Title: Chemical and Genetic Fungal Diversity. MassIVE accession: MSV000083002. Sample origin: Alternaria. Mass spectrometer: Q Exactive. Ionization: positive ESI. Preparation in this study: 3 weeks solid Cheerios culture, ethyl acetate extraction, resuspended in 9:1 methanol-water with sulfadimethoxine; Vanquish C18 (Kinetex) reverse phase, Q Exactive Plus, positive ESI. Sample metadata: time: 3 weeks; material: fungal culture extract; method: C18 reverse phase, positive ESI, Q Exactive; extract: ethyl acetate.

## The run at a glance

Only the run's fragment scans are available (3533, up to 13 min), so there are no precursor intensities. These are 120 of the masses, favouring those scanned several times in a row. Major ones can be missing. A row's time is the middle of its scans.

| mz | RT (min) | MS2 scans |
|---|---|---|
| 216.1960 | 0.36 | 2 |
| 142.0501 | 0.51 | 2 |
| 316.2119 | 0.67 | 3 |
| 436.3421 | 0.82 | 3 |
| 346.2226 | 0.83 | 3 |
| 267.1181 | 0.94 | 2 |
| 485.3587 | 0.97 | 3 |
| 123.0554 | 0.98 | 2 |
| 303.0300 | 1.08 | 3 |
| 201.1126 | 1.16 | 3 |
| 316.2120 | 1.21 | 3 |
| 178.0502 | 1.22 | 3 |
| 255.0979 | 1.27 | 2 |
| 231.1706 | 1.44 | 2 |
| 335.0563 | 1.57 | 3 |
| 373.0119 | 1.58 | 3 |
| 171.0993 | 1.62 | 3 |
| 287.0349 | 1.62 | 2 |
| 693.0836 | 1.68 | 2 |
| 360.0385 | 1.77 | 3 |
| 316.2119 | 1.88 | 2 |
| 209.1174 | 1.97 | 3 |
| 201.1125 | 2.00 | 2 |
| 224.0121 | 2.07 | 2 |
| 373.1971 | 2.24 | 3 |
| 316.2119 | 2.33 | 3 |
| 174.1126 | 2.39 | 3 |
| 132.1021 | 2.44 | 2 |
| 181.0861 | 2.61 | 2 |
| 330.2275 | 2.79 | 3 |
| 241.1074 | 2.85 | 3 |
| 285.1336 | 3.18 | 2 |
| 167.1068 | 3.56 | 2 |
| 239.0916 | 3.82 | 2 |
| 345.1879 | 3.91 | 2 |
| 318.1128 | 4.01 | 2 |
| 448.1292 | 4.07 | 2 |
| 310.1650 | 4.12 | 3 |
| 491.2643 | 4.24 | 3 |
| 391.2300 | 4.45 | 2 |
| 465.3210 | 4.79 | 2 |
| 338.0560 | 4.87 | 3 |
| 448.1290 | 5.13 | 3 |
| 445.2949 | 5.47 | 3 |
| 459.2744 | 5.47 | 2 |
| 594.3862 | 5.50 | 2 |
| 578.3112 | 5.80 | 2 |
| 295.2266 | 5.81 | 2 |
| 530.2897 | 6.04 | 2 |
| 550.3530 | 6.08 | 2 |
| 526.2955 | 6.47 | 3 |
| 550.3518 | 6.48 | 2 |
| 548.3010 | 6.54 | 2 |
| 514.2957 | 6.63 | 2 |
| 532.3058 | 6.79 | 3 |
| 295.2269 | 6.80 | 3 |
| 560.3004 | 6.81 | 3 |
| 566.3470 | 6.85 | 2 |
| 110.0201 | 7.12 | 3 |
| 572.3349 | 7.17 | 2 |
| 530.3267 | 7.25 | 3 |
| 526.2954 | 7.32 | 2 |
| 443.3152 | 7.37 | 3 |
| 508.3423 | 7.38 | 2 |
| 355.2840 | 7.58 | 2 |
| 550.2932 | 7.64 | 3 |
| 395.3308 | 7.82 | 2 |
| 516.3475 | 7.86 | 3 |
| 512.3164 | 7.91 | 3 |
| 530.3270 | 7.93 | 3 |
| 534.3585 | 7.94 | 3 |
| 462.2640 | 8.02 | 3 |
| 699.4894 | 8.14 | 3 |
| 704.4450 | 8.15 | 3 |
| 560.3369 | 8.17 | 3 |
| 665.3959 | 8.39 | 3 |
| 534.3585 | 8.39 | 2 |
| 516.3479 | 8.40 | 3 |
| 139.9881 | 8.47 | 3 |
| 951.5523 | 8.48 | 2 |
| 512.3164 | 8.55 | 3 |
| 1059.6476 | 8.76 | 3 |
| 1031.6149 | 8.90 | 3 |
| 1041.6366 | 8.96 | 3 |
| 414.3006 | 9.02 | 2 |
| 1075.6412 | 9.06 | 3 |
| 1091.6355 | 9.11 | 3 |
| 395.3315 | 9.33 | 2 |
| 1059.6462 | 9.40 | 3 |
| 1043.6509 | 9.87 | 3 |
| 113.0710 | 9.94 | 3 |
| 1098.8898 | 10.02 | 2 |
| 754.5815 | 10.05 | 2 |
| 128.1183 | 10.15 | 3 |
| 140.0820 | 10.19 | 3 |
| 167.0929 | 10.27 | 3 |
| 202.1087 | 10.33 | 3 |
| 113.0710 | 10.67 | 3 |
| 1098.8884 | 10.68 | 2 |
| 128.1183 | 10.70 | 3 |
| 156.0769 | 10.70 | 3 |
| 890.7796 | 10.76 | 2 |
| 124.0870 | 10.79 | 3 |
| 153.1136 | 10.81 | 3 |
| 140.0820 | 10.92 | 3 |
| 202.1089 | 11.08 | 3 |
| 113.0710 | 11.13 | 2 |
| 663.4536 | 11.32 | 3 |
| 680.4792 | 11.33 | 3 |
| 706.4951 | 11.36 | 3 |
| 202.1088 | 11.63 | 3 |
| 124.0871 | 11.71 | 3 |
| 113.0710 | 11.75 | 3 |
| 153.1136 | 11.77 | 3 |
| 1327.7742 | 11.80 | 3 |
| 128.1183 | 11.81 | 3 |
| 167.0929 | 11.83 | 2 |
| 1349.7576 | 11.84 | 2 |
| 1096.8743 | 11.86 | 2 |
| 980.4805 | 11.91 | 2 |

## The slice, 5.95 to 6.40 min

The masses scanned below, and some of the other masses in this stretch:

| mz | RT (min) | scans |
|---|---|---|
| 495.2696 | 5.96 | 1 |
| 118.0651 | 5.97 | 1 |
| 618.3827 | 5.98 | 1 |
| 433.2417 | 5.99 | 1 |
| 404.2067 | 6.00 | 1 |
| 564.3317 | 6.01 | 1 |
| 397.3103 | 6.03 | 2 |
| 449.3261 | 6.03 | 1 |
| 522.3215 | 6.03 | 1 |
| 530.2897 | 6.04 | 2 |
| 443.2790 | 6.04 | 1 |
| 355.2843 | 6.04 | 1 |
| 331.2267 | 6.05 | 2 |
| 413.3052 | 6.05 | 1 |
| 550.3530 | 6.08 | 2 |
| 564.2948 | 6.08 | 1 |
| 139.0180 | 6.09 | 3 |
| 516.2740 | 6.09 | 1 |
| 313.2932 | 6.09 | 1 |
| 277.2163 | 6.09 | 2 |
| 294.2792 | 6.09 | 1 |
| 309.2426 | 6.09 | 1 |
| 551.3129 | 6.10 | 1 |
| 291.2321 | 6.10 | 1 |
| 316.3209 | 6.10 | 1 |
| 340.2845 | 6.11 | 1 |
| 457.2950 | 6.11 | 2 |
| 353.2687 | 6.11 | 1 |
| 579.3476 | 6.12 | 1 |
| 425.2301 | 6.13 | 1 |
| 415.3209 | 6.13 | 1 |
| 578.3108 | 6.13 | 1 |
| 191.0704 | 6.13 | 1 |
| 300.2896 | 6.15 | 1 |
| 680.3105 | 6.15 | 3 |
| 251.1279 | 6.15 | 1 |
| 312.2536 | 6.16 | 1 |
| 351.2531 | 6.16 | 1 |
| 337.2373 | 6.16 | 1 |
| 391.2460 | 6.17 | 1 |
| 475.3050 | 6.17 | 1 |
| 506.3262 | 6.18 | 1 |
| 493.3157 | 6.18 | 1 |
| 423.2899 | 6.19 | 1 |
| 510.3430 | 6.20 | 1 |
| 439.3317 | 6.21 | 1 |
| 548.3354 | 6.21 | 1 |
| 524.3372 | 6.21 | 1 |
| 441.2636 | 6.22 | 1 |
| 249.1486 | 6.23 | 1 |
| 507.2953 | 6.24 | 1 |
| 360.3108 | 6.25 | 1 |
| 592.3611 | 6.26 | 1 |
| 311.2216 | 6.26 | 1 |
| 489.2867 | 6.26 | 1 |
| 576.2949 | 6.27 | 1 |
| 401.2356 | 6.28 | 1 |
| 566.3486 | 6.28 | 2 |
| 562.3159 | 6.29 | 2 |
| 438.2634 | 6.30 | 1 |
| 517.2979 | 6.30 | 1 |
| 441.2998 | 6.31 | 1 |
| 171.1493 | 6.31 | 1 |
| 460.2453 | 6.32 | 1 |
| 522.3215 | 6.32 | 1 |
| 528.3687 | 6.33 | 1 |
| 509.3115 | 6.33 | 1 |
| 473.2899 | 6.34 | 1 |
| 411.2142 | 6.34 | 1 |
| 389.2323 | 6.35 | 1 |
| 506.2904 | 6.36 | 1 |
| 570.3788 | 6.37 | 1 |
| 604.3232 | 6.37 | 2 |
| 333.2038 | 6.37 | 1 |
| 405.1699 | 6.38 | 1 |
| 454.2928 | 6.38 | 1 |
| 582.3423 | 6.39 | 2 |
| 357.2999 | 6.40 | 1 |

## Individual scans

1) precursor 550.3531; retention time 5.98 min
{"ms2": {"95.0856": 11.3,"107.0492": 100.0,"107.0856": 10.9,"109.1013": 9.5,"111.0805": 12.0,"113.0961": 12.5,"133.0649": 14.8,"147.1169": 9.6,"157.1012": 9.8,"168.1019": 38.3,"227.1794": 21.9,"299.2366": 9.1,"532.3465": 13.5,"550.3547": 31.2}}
Candidate ion formulas, none certain: C34H48NO5+ 0.76. Under C34H48NO5+: fragment formulas: 299.2366 C21H31O+, 227.1794 C17H23+, 168.1019 C9H14NO2+, 157.1012 C12H13+, 147.1169 C11H15+, 133.0649 C9H9O+, 113.0961 C7H13O+, 111.0805 C7H11O+, 109.1013 C8H13+, 107.0856 C8H11+, 107.0492 C7H7O+, 95.0856 C7H11+.

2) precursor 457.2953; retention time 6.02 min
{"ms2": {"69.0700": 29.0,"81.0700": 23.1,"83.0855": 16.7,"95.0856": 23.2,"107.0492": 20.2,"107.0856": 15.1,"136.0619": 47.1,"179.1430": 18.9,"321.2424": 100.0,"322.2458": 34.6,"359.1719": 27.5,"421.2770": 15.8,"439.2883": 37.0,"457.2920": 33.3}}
The ion is C28H41O5+. A better scan would help confirm this. (p = 0.98).
Peak assignments: 69.0700: C5H9+ | 81.0700: C6H9+ | 83.0855: C6H11+ | 95.0856: C7H11+ | 107.0492: C7H7O+ | 107.0856: C8H11+ | 179.1430: C12H19O+ | 321.2424: C20H33O3+ (loss of C8H8O2) | 457.2920: C28H41O5+ (precursor)

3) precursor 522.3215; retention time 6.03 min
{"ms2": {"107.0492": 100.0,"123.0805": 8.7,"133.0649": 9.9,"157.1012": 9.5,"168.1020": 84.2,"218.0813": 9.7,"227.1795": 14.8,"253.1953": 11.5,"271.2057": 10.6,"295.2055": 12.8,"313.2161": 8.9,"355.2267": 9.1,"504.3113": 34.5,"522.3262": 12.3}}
The ion is C32H44NO5+. (p = 0.93).
Peak assignments: 107.0492: C7H7O+ | 123.0805: C8H11O+ | 133.0649: C9H9O+ | 157.1012: C12H13+ | 168.1020: C9H14NO2+ | 218.0813: C12H12NO3+ | 227.1795: C17H23+ | 253.1953: C19H25+ | 271.2057: C19H27O+ | 295.2055: C21H27O+ | 313.2161: C21H29O2+ | 355.2267: C23H31O3+ (loss of C9H13NO2) | 504.3113: C32H42NO4+ (loss of H2O) | 522.3262: C32H44NO5+ (precursor)

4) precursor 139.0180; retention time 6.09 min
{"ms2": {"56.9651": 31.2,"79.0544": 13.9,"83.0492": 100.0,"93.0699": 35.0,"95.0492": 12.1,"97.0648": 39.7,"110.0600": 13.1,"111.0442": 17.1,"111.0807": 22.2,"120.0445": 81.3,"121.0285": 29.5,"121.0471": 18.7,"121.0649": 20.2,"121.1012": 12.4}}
Likely calcium adduct ion: CaC4H7N2O+. A better scan would help confirm this. (p = 0.77)

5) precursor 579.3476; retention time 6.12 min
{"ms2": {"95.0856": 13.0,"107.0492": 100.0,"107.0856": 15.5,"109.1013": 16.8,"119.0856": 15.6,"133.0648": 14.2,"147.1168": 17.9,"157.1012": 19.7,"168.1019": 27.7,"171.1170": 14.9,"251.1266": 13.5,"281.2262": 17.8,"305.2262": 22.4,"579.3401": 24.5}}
Fragments with one fitting formula: 171.1170 C13H15+, 157.1012 C12H13+, 147.1168 C11H15+, 119.0856 C9H11+, 109.1013 C8H13+, 107.0856 C8H11+, 107.0492 C7H7O+, 95.0856 C7H11+.

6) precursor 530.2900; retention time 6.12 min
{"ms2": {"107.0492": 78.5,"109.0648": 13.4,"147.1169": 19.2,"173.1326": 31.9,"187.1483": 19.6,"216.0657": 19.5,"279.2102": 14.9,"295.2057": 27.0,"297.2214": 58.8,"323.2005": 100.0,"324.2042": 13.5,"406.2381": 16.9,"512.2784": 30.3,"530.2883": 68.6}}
Likely formula C33H39NO5 ([M+H]+, ion C33H40NO5+). (p = 0.85).
Peak assignments: 107.0492: C7H7O+ | 109.0648: C7H9O+ | 147.1169: C11H15+ | 173.1326: C13H17+ | 187.1483: C14H19+ | 216.0657: C12H10NO3+ | 279.2102: C21H27+ | 295.2057: C21H27O+ | 297.2214: C21H29O+ | 323.2005: C22H27O2+ | 406.2381: C26H32NO3+ (loss of C7H8O2) | 512.2784: C33H38NO4+ (loss of H2O) | 530.2883: C33H40NO5+ (precursor)

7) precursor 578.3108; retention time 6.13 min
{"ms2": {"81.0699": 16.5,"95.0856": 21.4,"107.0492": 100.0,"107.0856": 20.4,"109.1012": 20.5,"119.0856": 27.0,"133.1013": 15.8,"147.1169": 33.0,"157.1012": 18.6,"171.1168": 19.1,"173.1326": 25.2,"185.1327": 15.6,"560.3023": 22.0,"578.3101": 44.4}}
Candidate ion formulas, none certain: C34H44NO7+ 0.65; C27H49NO10P+ 0.32. Under C34H44NO7+: fragment formulas: 560.3023 C34H42NO6+, 185.1327 C14H17+, 173.1326 C13H17+, 171.1168 C13H15+, 157.1012 C12H13+, 147.1169 C11H15+, 133.1013 C10H13+, 119.0856 C9H11+, 109.1012 C8H13+, 107.0856 C8H11+, 107.0492 C7H7O+, 95.0856 C7H11+, 81.0699 C6H9+.

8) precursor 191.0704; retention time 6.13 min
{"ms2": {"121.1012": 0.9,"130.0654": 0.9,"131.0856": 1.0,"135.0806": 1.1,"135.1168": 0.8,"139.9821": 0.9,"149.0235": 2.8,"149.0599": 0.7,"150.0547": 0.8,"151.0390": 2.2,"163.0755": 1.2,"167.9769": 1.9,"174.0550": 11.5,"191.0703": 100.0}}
Likely calcium adduct ion: CaC5H15N2O3+. (p = 0.74)

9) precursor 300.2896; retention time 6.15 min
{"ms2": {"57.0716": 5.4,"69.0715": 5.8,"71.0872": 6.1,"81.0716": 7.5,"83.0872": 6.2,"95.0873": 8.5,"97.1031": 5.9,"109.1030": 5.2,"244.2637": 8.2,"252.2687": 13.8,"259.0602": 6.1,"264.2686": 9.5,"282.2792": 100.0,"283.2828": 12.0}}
Likely formula C18H37NO2 ([M+H]+, ion C18H38NO2+). (p = 0.94).
Peak assignments: 244.2637: C15H34NO+ (loss of C3H4O) | 252.2687: C17H34N+ (loss of CH4O2) | 264.2686: C18H34N+ (loss of 2 H2O) | 282.2792: C18H36NO+ (loss of H2O)

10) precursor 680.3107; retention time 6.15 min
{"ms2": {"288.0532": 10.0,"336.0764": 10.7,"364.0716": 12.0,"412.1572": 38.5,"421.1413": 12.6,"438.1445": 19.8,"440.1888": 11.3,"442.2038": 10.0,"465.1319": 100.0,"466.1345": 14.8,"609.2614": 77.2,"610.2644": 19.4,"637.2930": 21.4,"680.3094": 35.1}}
No annotation.

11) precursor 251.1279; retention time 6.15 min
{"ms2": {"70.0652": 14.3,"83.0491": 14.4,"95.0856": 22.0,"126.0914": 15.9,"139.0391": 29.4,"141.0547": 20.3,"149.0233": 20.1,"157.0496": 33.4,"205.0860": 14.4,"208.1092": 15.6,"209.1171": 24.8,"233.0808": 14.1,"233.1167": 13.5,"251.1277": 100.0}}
Precursor loses H2O to 233.1167, C2H2O to 209.1171, C2H6O to 205.0860. Fragments with one fitting formula: 157.0496 C7H9O4+, 141.0547 C7H9O3+, 139.0391 C7H7O3+, 126.0914 C7H12NO+, 95.0856 C7H11+, 83.0491 C5H7O+, 70.0652 C4H8N+. Possible markers: 70.0652 (proline immonium).

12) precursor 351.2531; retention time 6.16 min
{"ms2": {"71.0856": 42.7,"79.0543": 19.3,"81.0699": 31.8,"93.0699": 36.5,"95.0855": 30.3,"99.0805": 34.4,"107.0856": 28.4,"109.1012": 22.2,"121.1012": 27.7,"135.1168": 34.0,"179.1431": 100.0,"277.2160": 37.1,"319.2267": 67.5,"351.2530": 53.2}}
The ion is C21H35O4+. (p = 1.00).
Peak assignments: 71.0856: C5H11+ | 79.0543: C6H7+ | 81.0699: C6H9+ | 93.0699: C7H9+ | 95.0855: C7H11+ | 99.0805: C6H11O+ | 107.0856: C8H11+ | 109.1012: C8H13+ | 135.1168: C10H15+ | 179.1431: C12H19O+ (loss of C9H16O3) | 277.2160: C18H29O2+ (loss of C3H6O2) | 319.2267: C20H31O3+ (loss of CH4O) | 351.2530: C21H35O4+ (precursor)

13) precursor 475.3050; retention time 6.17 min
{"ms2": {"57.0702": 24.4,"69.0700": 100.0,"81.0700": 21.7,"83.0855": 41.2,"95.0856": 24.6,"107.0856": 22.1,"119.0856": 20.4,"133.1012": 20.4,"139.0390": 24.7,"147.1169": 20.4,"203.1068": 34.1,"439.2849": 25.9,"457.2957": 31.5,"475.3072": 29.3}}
The ion is C28H43O6+. (p = 0.96).
Peak assignments: 57.0702: C4H9+ | 69.0700: C5H9+ | 81.0700: C6H9+ | 83.0855: C6H11+ | 95.0856: C7H11+ | 107.0856: C8H11+ | 119.0856: C9H11+ | 133.1012: C10H13+ | 139.0390: C7H7O3+ | 147.1169: C11H15+ | 203.1068: C13H15O2+ | 439.2849: C28H39O4+ (loss of 2 H2O) | 457.2957: C28H41O5+ (loss of H2O) | 475.3072: C28H43O6+ (precursor)

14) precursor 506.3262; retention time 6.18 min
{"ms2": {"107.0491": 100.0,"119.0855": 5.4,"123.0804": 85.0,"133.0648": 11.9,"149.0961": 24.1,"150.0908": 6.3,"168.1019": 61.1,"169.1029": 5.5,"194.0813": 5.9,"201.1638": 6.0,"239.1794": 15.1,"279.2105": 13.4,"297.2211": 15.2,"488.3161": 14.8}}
The ion is best explained as C32H44NO4+.
Peak assignments: 107.0491: C7H7O+ | 119.0855: C9H11+ | 123.0804: C8H11O+ | 133.0648: C9H9O+ | 149.0961: C10H13O+ | 150.0908: C9H12NO+ | 168.1019: C9H14NO2+ | 194.0813: C10H12NO3+ | 201.1638: C15H21+ | 239.1794: C18H23+ | 279.2105: C21H27+ | 297.2211: C21H29O+ | 488.3161: C32H42NO3+ (loss of H2O)

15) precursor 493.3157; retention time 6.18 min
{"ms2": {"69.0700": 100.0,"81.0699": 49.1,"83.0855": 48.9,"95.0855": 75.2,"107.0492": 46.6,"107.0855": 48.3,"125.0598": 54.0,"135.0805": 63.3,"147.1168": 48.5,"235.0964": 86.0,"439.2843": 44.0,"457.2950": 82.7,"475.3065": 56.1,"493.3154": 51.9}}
The ion is C28H45O7+. (p = 0.97).
Peak assignments: 69.0700: C5H9+ | 81.0699: C6H9+ | 83.0855: C6H11+ | 95.0855: C7H11+ | 107.0492: C7H7O+ | 107.0855: C8H11+ | 125.0598: C7H9O2+ | 135.0805: C9H11O+ | 147.1168: C11H15+ | 235.0964: C13H15O4+ | 439.2843: C28H39O4+ (loss of 3 H2O) | 457.2950: C28H41O5+ (loss of 2 H2O) | 475.3065: C28H43O6+ (loss of H2O) | 493.3154: C28H45O7+ (precursor)

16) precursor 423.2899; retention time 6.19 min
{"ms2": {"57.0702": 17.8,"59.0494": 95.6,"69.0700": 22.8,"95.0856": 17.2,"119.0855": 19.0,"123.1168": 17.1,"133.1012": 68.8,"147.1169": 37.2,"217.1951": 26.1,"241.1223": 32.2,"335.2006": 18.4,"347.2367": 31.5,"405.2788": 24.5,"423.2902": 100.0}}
The ion is C28H39O3+. (p = 1.00).
Peak assignments: 57.0702: C4H9+ | 59.0494: C3H7O+ | 69.0700: C5H9+ | 95.0856: C7H11+ | 119.0855: C9H11+ | 123.1168: C9H15+ | 133.1012: C10H13+ | 147.1169: C11H15+ | 217.1951: C16H25+ | 241.1223: C16H17O2+ (loss of C12H22O) | 335.2006: C23H27O2+ (loss of C5H12O) | 347.2367: C25H31O+ (loss of C3H8O2) | 405.2788: C28H37O2+ (loss of H2O) | 423.2902: C28H39O3+ (precursor)

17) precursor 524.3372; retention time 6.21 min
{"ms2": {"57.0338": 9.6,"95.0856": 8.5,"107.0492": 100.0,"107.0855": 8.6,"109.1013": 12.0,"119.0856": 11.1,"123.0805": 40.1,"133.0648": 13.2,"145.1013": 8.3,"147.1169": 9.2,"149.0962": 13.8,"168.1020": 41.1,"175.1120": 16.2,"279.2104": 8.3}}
The ion is C32H46NO5+. (p = 0.95).
Peak assignments: 57.0338: C3H5O+ | 95.0856: C7H11+ | 107.0492: C7H7O+ | 107.0855: C8H11+ | 109.1013: C8H13+ | 119.0856: C9H11+ | 123.0805: C8H11O+ | 133.0648: C9H9O+ | 145.1013: C11H13+ | 147.1169: C11H15+ | 149.0962: C10H13O+ | 168.1020: C9H14NO2+ | 175.1120: C12H15O+ | 279.2104: C21H27+

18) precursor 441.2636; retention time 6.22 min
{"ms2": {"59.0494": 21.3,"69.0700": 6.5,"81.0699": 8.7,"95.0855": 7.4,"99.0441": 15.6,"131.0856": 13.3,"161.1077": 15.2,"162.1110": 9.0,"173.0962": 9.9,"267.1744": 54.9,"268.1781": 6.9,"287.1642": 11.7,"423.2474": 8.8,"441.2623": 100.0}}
Likely formula C27H36O5 ([M+H]+, ion C27H37O5+). (p = 0.85).
Peak assignments: 59.0494: C3H7O+ | 69.0700: C5H9+ | 81.0699: C6H9+ | 95.0855: C7H11+ | 99.0441: C5H7O2+ | 131.0856: C10H11+ | 173.0962: C12H13O+ | 267.1744: C19H23O+ (loss of C8H14O4) | 287.1642: C18H23O3+ (loss of C9H14O2) | 441.2623: C27H37O5+ (precursor)

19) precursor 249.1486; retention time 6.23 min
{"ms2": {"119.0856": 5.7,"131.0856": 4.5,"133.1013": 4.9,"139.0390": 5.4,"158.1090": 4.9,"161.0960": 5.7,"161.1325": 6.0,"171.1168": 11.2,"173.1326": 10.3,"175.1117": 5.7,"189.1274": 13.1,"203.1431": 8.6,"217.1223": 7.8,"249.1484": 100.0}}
Precursor loses CH4O to 217.1223, CH2O2 to 203.1431, C2H4O2 to 189.1274. Fragments with one fitting formula: 173.1326 C13H17+, 171.1168 C13H15+, 161.1325 C12H17+, 139.0390 C7H7O3+, 133.1013 C10H13+, 131.0856 C10H11+, 119.0856 C9H11+.

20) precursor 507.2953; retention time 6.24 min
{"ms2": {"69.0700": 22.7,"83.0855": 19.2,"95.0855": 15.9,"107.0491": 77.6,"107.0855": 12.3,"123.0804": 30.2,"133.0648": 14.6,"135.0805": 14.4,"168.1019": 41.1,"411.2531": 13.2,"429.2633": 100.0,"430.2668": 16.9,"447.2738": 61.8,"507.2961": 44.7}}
Likely formula C28H42O8 ([M+H]+, ion C28H43O8+). (p = 0.80).
Peak assignments: 69.0700: C5H9+ | 83.0855: C6H11+ | 95.0855: C7H11+ | 107.0491: C7H7O+ | 107.0855: C8H11+ | 123.0804: C8H11O+ | 133.0648: C9H9O+ | 135.0805: C9H11O+ | 411.2531: C26H35O4+ | 429.2633: C26H37O5+ (loss of C2H6O3) | 447.2738: C26H39O6+ (loss of C2H4O2) | 507.2961: C28H43O8+ (precursor)

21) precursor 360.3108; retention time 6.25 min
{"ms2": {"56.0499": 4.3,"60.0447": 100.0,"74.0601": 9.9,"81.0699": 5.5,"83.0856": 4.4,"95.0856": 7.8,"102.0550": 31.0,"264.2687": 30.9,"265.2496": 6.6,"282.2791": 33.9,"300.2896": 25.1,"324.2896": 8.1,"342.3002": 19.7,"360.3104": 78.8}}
Cer 20:0;O3, C20H41NO4, [M+H]+ (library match).
Peak assignments: 56.0499: C3H6N+ | 60.0447: C2H6NO+ | 74.0601: C3H8NO+ | 81.0699: C6H9+ | 83.0856: C6H11+ | 95.0856: C7H11+ | 102.0550: C4H8NO2+ | 264.2687: C18H34N+ | 282.2791: C18H36NO+ (loss of C2H6O3) | 300.2896: C18H38NO2+ (loss of C2H4O2) | 324.2896: C20H38NO2+ (loss of 2 H2O) | 342.3002: C20H40NO3+ (loss of H2O) | 360.3104: C20H42NO4+ (precursor)

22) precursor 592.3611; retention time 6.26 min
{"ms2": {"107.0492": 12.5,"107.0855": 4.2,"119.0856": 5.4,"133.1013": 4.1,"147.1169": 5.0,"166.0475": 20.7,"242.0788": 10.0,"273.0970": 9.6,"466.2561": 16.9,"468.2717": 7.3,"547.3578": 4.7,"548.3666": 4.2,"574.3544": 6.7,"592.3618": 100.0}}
Likely formula C34H51NO6 ([M+Na]+, ion C34H51NNaO6+). (p = 0.83).
Peak assignments: 107.0492: C7H7O+ | 107.0855: C8H11+ | 119.0856: C9H11+ | 133.1013: C10H13+ | 147.1169: C11H15+ | 166.0475: C6H9NNaO3+ | 242.0788: C12H13NNaO3+ | 273.0970: C13H16NNaO4+• | 466.2561: C26H37NNaO5+ (loss of C8H14O) | 468.2717: C26H39NNaO5+ (loss of C8H12O) | 592.3618: C34H51NNaO6+ (precursor)

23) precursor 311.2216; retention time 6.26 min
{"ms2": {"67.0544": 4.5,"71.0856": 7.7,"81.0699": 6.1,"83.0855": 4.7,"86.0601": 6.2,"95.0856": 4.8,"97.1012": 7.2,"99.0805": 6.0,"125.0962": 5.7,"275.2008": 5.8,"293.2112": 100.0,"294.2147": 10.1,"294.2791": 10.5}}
Likely formula C18H30O4 ([M+H]+, ion C18H31O4+). (p = 0.71).
Peak assignments: 67.0544: C5H7+ | 71.0856: C5H11+ | 81.0699: C6H9+ | 83.0855: C6H11+ | 95.0856: C7H11+ | 97.1012: C7H13+ | 99.0805: C6H11O+ | 125.0962: C8H13O+ (loss of C10H18O3) | 275.2008: C18H27O2+ (loss of 2 H2O) | 293.2112: C18H29O3+ (loss of H2O)

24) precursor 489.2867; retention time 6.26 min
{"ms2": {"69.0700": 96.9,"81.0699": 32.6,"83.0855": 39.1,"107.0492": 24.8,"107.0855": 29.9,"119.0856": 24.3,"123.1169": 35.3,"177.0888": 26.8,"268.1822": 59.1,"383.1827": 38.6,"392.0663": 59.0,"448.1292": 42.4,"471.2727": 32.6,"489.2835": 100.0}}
Fragments with one fitting formula: 123.1169 C9H15+, 119.0856 C9H11+, 107.0855 C8H11+, 107.0492 C7H7O+, 83.0855 C6H11+, 81.0699 C6H9+, 69.0700 C5H9+.

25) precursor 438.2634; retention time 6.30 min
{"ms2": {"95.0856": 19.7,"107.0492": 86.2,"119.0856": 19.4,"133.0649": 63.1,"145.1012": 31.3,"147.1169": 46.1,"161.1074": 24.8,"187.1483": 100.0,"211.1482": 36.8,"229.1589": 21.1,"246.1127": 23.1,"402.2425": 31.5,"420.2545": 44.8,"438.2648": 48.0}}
The ion is C27H36NO4+. (p = 0.98).
Peak assignments: 95.0856: C7H11+ | 107.0492: C7H7O+ | 119.0856: C9H11+ | 133.0649: C9H9O+ | 145.1012: C11H13+ | 147.1169: C11H15+ | 187.1483: C14H19+ | 211.1482: C16H19+ | 229.1589: C16H21O+ | 246.1127: C14H16NO3+ (loss of C13H20O) | 402.2425: C27H32NO2+ (loss of 2 H2O) | 420.2545: C27H34NO3+ (loss of H2O) | 438.2648: C27H36NO4+ (precursor)

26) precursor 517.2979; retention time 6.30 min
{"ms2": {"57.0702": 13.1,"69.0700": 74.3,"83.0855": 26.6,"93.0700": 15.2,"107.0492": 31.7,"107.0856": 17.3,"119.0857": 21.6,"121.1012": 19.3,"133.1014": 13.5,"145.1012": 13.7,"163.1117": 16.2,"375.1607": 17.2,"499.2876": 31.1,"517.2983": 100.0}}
Candidate ion formulas, none certain: C21H45N2O12+ 0.10; C32H42N2O2P+ 0.10. Precursor loses H2O to 499.2876. Fragments with one fitting formula: 163.1117 C11H15O+, 145.1012 C11H13+, 133.1014 C10H13+, 119.0857 C9H11+, 107.0856 C8H11+, 107.0492 C7H7O+, 93.0700 C7H9+, 83.0855 C6H11+, 69.0700 C5H9+, 57.0702 C4H9+.

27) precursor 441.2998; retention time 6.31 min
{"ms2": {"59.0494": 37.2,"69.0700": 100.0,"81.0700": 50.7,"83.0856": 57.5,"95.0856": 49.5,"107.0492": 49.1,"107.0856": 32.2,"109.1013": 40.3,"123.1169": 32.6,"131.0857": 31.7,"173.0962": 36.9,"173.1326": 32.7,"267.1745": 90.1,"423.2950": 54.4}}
The ion is C28H41O4+. (p = 0.99).
Peak assignments: 59.0494: C3H7O+ | 69.0700: C5H9+ | 81.0700: C6H9+ | 83.0856: C6H11+ | 95.0856: C7H11+ | 107.0492: C7H7O+ | 107.0856: C8H11+ | 109.1013: C8H13+ | 123.1169: C9H15+ | 131.0857: C10H11+ | 173.0962: C12H13O+ | 173.1326: C13H17+ | 267.1745: C19H23O+ (loss of C9H18O3)

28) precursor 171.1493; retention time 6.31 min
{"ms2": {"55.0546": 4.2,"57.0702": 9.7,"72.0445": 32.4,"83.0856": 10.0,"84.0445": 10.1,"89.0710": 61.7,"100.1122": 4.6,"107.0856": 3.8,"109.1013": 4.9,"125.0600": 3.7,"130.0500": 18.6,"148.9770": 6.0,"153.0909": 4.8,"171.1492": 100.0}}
Likely formula C9H18N2O ([M+H]+, ion C9H19N2O+). (p = 0.93).
Peak assignments: 55.0546: C4H7+ (loss of C5H12N2O) | 57.0702: C4H9+ (loss of C5H10N2O) | 72.0445: C3H6NO+ (loss of C6H13N) | 83.0856: C6H11+ (loss of C3H8N2O) | 84.0445: C4H6NO+ (loss of C5H13N) | 89.0710: C3H9N2O+ (loss of C6H10) | 100.1122: C6H14N+ (loss of C3H5NO) | 107.0856: C8H11+ | 109.1013: C8H13+ (loss of CH6N2O) | 171.1492: C9H19N2O+ (precursor)
Candidates for C9H18N2O [M+H]+, with the chance of each: 3-Cyclohexyl-1,1-dimethylurea, CN(C)C(=O)NC1CCCCC1 (14%) | not listed (86%)

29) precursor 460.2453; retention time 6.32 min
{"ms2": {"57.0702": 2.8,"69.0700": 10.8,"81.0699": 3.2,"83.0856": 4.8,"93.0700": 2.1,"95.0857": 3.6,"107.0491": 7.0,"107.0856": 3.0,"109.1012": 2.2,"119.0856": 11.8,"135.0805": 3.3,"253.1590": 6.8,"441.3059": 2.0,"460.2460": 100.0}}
Candidate ion formulas, none certain: C22H39NO7P+ 0.18. Fragments with one fitting formula: 135.0805 C9H11O+, 119.0856 C9H11+, 109.1012 C8H13+, 107.0856 C8H11+, 107.0491 C7H7O+, 95.0857 C7H11+, 93.0700 C7H9+, 83.0856 C6H11+, 81.0699 C6H9+, 69.0700 C5H9+, 57.0702 C4H9+.

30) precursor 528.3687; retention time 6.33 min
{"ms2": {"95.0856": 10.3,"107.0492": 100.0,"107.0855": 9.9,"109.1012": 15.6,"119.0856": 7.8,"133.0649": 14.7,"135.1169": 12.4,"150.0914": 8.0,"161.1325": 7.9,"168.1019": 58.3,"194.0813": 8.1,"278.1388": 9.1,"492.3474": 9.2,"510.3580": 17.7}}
The ion is C32H50NO5+. (p = 0.99).
Peak assignments: 95.0856: C7H11+ | 107.0492: C7H7O+ | 107.0855: C8H11+ | 109.1012: C8H13+ | 119.0856: C9H11+ | 133.0649: C9H9O+ | 135.1169: C10H15+ | 150.0914: C9H12NO+ | 161.1325: C12H17+ | 168.1019: C9H14NO2+ | 194.0813: C10H12NO3+ | 278.1388: C15H20NO4+ | 492.3474: C32H46NO3+ (loss of 2 H2O) | 510.3580: C32H48NO4+ (loss of H2O)

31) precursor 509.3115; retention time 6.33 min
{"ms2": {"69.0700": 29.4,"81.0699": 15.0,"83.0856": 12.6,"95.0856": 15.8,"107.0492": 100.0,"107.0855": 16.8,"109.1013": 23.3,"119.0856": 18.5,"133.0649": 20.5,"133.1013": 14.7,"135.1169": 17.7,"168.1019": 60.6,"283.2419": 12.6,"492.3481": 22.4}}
Fragments with one fitting formula: 135.1169 C10H15+, 133.1013 C10H13+, 119.0856 C9H11+, 109.1013 C8H13+, 107.0855 C8H11+, 107.0492 C7H7O+, 95.0856 C7H11+, 83.0856 C6H11+, 81.0699 C6H9+, 69.0700 C5H9+.

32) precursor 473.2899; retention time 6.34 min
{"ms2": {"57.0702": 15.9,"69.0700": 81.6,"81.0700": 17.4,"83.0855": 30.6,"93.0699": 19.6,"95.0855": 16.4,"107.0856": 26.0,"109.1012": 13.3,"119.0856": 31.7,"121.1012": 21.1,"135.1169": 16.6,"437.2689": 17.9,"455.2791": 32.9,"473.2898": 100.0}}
The ion is C28H41O6+. (p = 1.00).
Peak assignments: 57.0702: C4H9+ | 69.0700: C5H9+ | 81.0700: C6H9+ | 83.0855: C6H11+ | 93.0699: C7H9+ | 95.0855: C7H11+ | 107.0856: C8H11+ | 109.1012: C8H13+ | 119.0856: C9H11+ | 135.1169: C10H15+ | 437.2689: C28H37O4+ (loss of 2 H2O) | 455.2791: C28H39O5+ (loss of H2O) | 473.2898: C28H41O6+ (precursor)

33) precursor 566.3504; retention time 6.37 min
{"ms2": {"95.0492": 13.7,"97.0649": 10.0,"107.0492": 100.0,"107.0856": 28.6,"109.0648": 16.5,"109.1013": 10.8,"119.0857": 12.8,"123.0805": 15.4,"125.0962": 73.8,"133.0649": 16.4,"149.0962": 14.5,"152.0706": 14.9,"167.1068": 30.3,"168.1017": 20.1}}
Best ion formula, uncertain: C34H48NO6+. (p = 0.76).
Peak assignments: 95.0492: C6H7O+ | 97.0649: C6H9O+ | 107.0492: C7H7O+ | 107.0856: C8H11+ | 109.0648: C7H9O+ | 109.1013: C8H13+ | 119.0857: C9H11+ | 123.0805: C8H11O+ | 125.0962: C8H13O+ | 133.0649: C9H9O+ | 149.0962: C10H13O+ | 152.0706: C8H10NO2+ | 167.1068: C10H15O2+ | 168.1017: C9H14NO2+

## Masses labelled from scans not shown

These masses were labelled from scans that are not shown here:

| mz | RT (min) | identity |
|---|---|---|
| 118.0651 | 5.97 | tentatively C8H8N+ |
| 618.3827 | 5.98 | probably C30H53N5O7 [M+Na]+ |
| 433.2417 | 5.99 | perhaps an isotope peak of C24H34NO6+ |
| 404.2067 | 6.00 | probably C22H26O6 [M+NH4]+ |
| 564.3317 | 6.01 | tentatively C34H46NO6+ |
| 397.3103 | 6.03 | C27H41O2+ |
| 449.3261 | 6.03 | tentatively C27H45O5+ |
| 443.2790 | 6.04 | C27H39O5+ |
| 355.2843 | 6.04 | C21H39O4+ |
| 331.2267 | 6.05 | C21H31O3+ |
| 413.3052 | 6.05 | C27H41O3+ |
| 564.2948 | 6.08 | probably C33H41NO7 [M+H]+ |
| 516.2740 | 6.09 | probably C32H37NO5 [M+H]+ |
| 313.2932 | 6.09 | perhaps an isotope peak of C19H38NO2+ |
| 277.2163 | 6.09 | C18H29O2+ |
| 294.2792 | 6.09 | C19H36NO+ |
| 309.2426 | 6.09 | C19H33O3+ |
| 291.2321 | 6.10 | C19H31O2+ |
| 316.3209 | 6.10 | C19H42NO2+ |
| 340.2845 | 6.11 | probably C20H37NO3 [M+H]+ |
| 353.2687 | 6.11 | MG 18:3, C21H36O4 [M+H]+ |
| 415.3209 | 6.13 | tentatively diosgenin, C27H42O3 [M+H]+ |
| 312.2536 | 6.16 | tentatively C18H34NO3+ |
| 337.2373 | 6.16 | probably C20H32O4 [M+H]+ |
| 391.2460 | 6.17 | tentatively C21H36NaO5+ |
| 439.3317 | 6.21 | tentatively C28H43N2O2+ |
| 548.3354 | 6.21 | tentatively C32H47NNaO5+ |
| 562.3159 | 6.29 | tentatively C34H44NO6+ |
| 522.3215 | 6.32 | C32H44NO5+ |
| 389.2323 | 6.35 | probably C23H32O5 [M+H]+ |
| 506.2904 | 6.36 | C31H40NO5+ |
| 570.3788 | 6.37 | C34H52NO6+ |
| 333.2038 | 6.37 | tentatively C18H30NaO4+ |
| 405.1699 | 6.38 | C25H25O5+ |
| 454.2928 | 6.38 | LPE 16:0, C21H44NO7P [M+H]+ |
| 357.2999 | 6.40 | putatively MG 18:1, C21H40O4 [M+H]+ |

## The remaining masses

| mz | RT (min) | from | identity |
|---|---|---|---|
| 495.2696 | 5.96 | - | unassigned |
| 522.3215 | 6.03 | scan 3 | C32H44NO5+ |
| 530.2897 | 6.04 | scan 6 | probably C33H39NO5 [M+H]+ |
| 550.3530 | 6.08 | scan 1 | unassigned |
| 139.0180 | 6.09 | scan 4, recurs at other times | probably a calcium adduct ion (perhaps background, or a peak's tail) |
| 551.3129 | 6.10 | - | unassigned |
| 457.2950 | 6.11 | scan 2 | probably C28H41O5+ |
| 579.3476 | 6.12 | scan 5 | unassigned |
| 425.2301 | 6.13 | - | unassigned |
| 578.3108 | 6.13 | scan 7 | unassigned |
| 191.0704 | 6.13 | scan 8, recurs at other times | probably a calcium adduct ion (perhaps background, or a peak's tail) |
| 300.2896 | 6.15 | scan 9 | probably C18H37NO2 [M+H]+ |
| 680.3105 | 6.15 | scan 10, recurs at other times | unassigned (perhaps background, or a peak's tail) |
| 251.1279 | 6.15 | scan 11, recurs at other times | unassigned (perhaps background, or a peak's tail) |
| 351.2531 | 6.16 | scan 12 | C21H35O4+ |
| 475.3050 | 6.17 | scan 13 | C28H43O6+ |
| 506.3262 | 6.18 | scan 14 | C32H44NO4+ |
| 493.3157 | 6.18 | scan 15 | C28H45O7+ |
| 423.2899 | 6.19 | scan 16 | C28H39O3+ |
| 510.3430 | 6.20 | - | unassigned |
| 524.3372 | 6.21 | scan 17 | C32H46NO5+ |
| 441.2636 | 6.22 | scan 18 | probably C27H36O5 [M+H]+ |
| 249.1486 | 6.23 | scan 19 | unassigned |
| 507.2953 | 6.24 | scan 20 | probably C28H42O8 [M+H]+ |
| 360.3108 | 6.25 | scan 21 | putatively Cer 20:0;O3, C20H41NO4 [M+H]+ |
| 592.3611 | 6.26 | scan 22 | probably C34H51NO6 [M+Na]+ |
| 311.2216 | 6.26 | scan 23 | probably C18H30O4 [M+H]+ |
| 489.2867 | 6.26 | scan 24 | unassigned |
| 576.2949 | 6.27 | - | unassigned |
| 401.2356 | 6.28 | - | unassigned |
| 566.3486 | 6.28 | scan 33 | tentatively C34H48NO6+ |
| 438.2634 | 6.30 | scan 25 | C27H36NO4+ |
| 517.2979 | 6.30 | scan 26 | unassigned |
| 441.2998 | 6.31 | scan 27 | C28H41O4+ |
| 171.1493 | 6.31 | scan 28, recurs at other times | probably C9H18N2O [M+H]+ (perhaps background, or a peak's tail) |
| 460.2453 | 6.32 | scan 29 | unassigned |
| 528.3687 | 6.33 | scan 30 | C32H50NO5+ |
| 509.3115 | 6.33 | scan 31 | unassigned |
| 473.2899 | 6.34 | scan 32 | C28H41O6+ |
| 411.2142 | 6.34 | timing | probably [M+Na]+ of the molecule that gives 389.2323 (C23H32O5) |
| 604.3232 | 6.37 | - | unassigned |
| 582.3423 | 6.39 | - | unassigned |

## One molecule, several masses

- At 6.35 min, 2 masses probably come from one molecule, C23H32O5: 389.2323 [M+H]+ and 411.2142 [M+Na]+.